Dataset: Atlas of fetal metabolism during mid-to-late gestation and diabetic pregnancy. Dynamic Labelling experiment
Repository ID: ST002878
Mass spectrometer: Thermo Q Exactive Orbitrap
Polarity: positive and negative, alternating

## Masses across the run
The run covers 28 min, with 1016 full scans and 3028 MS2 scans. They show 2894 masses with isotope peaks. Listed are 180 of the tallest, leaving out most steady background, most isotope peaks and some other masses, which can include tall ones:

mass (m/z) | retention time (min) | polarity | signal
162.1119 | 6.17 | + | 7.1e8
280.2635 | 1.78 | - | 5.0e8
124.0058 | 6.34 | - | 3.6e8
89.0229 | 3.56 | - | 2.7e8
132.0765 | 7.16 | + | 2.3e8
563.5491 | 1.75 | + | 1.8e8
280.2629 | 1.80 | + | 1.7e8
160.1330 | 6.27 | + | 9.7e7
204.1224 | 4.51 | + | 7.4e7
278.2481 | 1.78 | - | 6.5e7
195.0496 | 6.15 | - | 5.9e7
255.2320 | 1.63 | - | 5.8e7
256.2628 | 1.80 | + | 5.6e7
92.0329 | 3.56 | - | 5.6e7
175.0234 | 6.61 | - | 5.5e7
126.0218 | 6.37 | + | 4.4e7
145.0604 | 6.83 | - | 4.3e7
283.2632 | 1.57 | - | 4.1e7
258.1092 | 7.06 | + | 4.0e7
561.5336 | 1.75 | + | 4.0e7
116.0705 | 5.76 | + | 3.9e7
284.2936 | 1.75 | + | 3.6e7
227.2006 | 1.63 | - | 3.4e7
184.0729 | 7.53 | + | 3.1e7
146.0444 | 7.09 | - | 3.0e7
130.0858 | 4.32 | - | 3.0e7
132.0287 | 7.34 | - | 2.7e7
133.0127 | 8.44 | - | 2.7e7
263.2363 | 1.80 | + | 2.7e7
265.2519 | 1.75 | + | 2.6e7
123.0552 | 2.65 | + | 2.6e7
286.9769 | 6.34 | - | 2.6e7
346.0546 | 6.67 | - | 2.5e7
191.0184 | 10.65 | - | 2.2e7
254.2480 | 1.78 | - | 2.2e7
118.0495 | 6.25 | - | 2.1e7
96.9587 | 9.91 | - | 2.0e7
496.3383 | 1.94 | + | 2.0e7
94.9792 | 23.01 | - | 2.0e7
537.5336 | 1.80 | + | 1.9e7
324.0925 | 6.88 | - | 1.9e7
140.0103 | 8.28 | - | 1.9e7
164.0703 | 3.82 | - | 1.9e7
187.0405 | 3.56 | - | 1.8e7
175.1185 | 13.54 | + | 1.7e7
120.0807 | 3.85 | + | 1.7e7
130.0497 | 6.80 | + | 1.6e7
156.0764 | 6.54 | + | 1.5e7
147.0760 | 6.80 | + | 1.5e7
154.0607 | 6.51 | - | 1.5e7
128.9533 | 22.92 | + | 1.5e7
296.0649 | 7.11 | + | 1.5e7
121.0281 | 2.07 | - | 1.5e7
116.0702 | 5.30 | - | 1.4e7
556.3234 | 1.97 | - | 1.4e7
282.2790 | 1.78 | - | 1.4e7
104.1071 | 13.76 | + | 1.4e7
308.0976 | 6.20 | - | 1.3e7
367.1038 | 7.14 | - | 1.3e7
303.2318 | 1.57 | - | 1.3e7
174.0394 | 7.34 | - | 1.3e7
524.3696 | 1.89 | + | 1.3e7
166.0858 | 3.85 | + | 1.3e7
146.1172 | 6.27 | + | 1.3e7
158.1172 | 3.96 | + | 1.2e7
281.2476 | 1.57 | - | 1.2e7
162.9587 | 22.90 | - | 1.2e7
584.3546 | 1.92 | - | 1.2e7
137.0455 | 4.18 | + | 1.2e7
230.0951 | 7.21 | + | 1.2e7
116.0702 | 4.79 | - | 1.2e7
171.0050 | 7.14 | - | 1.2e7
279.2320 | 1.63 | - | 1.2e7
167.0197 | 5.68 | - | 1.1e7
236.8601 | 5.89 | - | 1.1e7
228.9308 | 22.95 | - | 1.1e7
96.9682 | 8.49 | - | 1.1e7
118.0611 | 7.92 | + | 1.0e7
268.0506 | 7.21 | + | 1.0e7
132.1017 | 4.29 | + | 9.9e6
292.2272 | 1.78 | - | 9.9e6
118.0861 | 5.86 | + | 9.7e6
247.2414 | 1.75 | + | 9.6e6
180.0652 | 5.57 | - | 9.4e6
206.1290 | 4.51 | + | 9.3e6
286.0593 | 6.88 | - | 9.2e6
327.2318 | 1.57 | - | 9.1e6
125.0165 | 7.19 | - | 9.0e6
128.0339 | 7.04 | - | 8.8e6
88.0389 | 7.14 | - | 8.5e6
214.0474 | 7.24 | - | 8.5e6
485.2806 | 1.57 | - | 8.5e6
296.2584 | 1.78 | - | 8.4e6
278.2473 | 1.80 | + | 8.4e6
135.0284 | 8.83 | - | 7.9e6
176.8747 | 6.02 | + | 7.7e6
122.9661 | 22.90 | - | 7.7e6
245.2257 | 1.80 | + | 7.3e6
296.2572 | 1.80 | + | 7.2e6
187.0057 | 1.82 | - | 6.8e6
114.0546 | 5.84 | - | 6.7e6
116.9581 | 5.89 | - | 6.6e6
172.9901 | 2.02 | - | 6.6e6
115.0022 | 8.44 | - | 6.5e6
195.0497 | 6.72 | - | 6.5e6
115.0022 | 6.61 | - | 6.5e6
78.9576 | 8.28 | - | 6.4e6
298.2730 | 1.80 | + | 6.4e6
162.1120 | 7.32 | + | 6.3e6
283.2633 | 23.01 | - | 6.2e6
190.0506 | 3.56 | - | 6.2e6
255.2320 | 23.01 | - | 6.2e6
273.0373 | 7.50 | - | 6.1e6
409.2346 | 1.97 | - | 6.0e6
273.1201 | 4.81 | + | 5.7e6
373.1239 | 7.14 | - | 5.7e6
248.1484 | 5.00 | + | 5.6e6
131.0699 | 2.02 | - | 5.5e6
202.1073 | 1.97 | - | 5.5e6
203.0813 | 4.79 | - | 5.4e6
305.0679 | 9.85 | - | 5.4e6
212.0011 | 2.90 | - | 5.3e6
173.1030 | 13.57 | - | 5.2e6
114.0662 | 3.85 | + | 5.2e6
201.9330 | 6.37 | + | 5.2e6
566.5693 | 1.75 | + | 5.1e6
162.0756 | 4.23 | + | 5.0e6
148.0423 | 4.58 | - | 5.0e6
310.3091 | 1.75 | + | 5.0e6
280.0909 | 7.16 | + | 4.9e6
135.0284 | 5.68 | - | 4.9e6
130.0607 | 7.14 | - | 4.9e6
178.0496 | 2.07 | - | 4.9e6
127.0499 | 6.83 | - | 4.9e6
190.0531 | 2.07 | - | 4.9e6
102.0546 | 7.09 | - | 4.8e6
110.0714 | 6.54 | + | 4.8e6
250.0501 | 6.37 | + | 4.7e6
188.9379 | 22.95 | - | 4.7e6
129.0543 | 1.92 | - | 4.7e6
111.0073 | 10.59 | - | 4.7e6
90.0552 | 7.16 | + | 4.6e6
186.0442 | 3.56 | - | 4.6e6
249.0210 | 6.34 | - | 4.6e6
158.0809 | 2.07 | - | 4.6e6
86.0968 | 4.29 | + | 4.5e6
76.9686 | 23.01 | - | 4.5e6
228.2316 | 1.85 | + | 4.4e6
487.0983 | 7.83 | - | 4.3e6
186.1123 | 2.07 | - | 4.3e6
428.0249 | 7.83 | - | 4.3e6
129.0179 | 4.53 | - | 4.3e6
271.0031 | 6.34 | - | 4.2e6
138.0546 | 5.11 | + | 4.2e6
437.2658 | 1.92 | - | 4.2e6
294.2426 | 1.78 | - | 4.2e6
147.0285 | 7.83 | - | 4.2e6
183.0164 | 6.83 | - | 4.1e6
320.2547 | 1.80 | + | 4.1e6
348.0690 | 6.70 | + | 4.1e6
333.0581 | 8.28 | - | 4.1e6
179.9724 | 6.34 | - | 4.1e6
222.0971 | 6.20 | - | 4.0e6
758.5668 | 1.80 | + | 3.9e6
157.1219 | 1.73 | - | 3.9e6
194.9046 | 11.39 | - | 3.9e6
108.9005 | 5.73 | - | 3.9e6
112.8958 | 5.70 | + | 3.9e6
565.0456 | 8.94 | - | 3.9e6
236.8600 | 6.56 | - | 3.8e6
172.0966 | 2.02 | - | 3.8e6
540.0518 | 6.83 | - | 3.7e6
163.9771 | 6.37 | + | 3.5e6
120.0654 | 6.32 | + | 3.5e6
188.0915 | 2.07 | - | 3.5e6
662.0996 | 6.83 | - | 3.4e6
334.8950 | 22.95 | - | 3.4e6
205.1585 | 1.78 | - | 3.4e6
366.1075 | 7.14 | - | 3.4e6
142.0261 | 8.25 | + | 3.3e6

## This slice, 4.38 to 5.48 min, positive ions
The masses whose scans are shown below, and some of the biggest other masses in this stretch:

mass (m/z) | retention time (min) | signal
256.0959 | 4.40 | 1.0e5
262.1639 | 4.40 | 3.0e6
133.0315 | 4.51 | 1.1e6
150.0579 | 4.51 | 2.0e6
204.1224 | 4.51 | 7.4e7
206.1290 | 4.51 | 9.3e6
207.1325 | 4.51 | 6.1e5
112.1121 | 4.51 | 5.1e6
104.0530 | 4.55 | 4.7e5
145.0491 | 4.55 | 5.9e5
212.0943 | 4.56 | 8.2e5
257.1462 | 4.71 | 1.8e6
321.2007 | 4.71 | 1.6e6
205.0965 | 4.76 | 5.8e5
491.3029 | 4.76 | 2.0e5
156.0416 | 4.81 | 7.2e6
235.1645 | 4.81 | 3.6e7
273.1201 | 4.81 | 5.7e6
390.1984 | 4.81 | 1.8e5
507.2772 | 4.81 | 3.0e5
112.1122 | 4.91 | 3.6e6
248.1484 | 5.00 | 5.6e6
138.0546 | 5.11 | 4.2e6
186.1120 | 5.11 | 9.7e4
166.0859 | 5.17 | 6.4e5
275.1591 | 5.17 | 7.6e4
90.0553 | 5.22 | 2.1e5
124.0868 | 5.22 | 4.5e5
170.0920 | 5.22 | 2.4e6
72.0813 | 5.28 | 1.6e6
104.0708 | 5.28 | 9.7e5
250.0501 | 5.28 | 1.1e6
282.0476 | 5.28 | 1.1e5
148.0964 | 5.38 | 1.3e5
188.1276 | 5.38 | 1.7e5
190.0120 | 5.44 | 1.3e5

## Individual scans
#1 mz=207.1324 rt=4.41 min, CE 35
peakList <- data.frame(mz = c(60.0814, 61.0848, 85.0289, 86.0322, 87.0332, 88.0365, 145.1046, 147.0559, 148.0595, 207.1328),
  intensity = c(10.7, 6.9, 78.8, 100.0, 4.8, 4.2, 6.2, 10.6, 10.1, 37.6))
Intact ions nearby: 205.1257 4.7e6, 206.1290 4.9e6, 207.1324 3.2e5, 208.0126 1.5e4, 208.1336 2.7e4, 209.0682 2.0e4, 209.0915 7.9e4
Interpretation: Losses from the precursor: C3H9N to 148.0595.

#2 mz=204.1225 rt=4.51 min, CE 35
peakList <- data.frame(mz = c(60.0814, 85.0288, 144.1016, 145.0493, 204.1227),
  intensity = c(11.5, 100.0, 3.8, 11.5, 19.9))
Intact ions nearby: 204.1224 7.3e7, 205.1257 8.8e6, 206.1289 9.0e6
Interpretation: Composition C9H18NO4+; not identified further.

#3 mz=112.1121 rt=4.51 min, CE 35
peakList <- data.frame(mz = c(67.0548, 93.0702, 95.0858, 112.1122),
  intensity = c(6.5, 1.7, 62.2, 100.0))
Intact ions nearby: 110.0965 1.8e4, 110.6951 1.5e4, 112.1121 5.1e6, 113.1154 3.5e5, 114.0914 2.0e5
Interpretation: Composition C7H14N+; not identified further.

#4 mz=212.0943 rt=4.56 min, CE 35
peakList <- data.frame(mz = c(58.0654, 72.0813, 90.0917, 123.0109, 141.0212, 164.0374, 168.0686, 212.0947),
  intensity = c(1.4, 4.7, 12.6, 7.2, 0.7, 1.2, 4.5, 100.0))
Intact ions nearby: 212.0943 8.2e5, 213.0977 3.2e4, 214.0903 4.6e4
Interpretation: Composition C7H18NO4S+; not identified further. Likely class: Organic sulfonic acids and derivatives.

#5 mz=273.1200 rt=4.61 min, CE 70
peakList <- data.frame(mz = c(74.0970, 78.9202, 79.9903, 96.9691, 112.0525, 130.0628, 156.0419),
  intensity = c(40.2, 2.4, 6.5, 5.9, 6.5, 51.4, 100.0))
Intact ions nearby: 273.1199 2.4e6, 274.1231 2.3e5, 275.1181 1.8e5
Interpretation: By mass alone: 74.0970 C4H12N+. Ranked ion formulas (unconfirmed): C8H22N2O6P+ 0.17.

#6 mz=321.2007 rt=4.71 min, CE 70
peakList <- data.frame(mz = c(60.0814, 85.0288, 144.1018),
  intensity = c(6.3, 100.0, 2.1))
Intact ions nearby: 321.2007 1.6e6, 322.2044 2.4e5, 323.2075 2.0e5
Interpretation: By mass alone: 85.0288 C4H5O2+, 60.0814 C3H10N+. Often a marker: 85.0288 (the acylcarnitine marker); isomers are possible. Ranked ion formulas (unconfirmed): C14H29N2O6+ 0.89. The first would be C14H28N2O6 as [M+H]+.

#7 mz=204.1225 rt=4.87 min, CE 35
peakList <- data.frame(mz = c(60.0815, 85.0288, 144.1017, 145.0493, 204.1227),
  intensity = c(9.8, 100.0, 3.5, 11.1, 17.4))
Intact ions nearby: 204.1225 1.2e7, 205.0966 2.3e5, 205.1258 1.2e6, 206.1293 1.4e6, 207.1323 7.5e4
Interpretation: Composition C9H18NO4+; not identified further.

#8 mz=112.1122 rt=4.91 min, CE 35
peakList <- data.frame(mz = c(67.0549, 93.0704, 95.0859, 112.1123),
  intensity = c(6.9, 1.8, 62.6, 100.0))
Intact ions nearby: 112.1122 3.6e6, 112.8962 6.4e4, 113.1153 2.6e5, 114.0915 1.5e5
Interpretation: Composition C7H14N+; not identified further.

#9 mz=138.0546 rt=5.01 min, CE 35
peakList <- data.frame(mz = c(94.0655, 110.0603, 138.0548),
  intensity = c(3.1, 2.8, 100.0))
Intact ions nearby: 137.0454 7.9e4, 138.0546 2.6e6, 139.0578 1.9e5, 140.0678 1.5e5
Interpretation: Losses from the precursor: CO to 110.0603, CO2 to 94.0655. Composition C7H8NO2+; not identified further. A better scan would help confirm this.

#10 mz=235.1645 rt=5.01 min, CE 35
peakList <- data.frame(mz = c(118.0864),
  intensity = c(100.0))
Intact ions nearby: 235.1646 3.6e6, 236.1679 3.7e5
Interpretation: Composition C10H23N2O4+; not identified further. A better scan would help confirm this.

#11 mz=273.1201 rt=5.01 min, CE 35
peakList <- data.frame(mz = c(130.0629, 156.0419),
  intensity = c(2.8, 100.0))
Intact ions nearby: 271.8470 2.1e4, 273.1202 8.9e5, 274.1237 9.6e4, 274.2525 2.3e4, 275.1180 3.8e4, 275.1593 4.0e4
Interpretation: Comes out with scan 10, and together they fit one molecule, C10H22N2O4, as [M+H]+ there and [M+K]+ here. Going by this scan only: Tentative composition C13H18N2NaO3+. A better scan would help confirm this.

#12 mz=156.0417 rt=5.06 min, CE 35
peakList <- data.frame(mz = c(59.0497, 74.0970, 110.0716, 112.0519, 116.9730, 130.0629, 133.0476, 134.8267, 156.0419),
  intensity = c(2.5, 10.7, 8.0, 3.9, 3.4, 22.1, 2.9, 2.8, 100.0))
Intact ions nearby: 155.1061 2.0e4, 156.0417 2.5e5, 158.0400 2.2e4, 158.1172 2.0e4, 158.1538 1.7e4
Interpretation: Losses from the precursor: CO2 to 112.0519. By mass alone: 59.0497 C3H7O+.

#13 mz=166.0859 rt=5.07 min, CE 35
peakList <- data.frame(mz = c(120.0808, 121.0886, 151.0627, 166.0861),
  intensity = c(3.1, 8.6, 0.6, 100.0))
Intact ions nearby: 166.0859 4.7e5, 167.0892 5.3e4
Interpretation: Losses from the precursor: CH2O2 to 120.0808. C9H12NO2+; most likely C9H11NO2 as [M+H]+. No structure assigned.
Possible structures for C9H11NO2 [M+H]+ (probability): CC1=CC(=NO)C(C)=C(C)C1=O (27%); not listed (73%)

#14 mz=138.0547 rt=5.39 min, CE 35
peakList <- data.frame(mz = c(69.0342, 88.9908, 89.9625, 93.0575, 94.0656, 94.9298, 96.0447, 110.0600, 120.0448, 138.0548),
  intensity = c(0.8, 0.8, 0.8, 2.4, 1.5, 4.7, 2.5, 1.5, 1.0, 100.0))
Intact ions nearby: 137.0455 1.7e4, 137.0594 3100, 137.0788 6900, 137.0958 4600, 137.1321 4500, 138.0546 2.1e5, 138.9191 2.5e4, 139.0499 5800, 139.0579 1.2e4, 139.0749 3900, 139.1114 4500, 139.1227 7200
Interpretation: Losses from the precursor: H2O to 120.0448, CO to 110.0600, C2H2O to 96.0447, CO2 to 94.0656. Composition C7H8NO2+; not identified further.

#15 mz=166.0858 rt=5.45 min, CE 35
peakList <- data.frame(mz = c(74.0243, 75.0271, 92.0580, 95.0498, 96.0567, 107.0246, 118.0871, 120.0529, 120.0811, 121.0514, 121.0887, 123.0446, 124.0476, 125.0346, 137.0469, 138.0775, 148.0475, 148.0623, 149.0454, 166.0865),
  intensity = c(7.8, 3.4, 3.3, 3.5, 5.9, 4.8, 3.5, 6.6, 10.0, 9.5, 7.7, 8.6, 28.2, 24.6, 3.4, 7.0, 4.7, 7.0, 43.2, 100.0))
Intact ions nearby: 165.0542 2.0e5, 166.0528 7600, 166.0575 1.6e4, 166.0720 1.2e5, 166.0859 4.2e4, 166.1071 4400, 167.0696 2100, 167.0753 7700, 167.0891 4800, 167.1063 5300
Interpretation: Tentative composition C9H12NO2+. The spectrum may be mixed.

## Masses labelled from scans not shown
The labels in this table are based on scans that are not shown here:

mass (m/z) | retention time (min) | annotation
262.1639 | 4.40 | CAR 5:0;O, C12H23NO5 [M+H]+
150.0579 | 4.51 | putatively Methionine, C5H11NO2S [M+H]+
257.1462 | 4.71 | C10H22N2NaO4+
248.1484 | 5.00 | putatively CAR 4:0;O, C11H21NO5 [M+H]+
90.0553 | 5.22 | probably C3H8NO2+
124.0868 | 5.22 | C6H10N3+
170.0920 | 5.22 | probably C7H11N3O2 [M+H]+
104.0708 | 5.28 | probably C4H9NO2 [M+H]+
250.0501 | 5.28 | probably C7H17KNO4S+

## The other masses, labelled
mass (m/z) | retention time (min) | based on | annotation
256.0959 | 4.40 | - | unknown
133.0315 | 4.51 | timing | probably [M+H-NH3]+ of the molecule that gives 150.0579 (putatively Methionine)
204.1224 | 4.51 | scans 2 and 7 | C9H18NO4+
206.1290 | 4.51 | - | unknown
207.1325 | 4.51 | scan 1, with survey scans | probably an isotope peak of 206.1290
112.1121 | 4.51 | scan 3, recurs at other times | C7H14N+ (perhaps background, or a peak's tail)
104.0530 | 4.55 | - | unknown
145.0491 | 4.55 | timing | probably an in-source fragment of the molecule that gives 204.1224 (C9H18NO4+)
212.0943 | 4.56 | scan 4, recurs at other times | C7H18NO4S+ (perhaps background, or a peak's tail)
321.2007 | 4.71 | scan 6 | unknown
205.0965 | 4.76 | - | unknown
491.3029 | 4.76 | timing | probably [2M+Na]+ of the molecule that gives 235.1645 (C10H22N2O4)
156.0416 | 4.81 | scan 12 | unknown
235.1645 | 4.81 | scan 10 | probably C10H23N2O4+, which with 491.3029 and 507.2772 fits [M+H]+ of C10H22N2O4
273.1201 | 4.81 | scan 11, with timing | tentatively C13H18N2NaO3+, though it may just be [M+K]+ of the molecule that gives 235.1645 (C10H22N2O4)
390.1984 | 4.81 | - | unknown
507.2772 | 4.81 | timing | probably [2M+K]+ of the molecule that gives 235.1645 (C10H22N2O4)
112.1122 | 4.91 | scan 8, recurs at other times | C7H14N+ (perhaps background, or a peak's tail)
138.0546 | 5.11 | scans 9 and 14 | probably C7H8NO2+
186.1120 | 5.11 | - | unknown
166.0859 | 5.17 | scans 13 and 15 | probably C9H11NO2 [M+H]+
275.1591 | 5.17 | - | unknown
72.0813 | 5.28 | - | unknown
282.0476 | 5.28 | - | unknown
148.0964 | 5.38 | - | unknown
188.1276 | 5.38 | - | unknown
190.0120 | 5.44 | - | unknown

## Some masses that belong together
- At 4.51 min, 2 masses probably come from one molecule, putatively Methionine (C5H11NO2S): 150.0579 [M+H]+ and 133.0315 [M+H-NH3]+.
- At 4.81 min, 3 masses probably come from one molecule, C10H22N2O4: 235.1645 [M+H]+, 491.3029 [2M+Na]+ and 507.2772 [2M+K]+.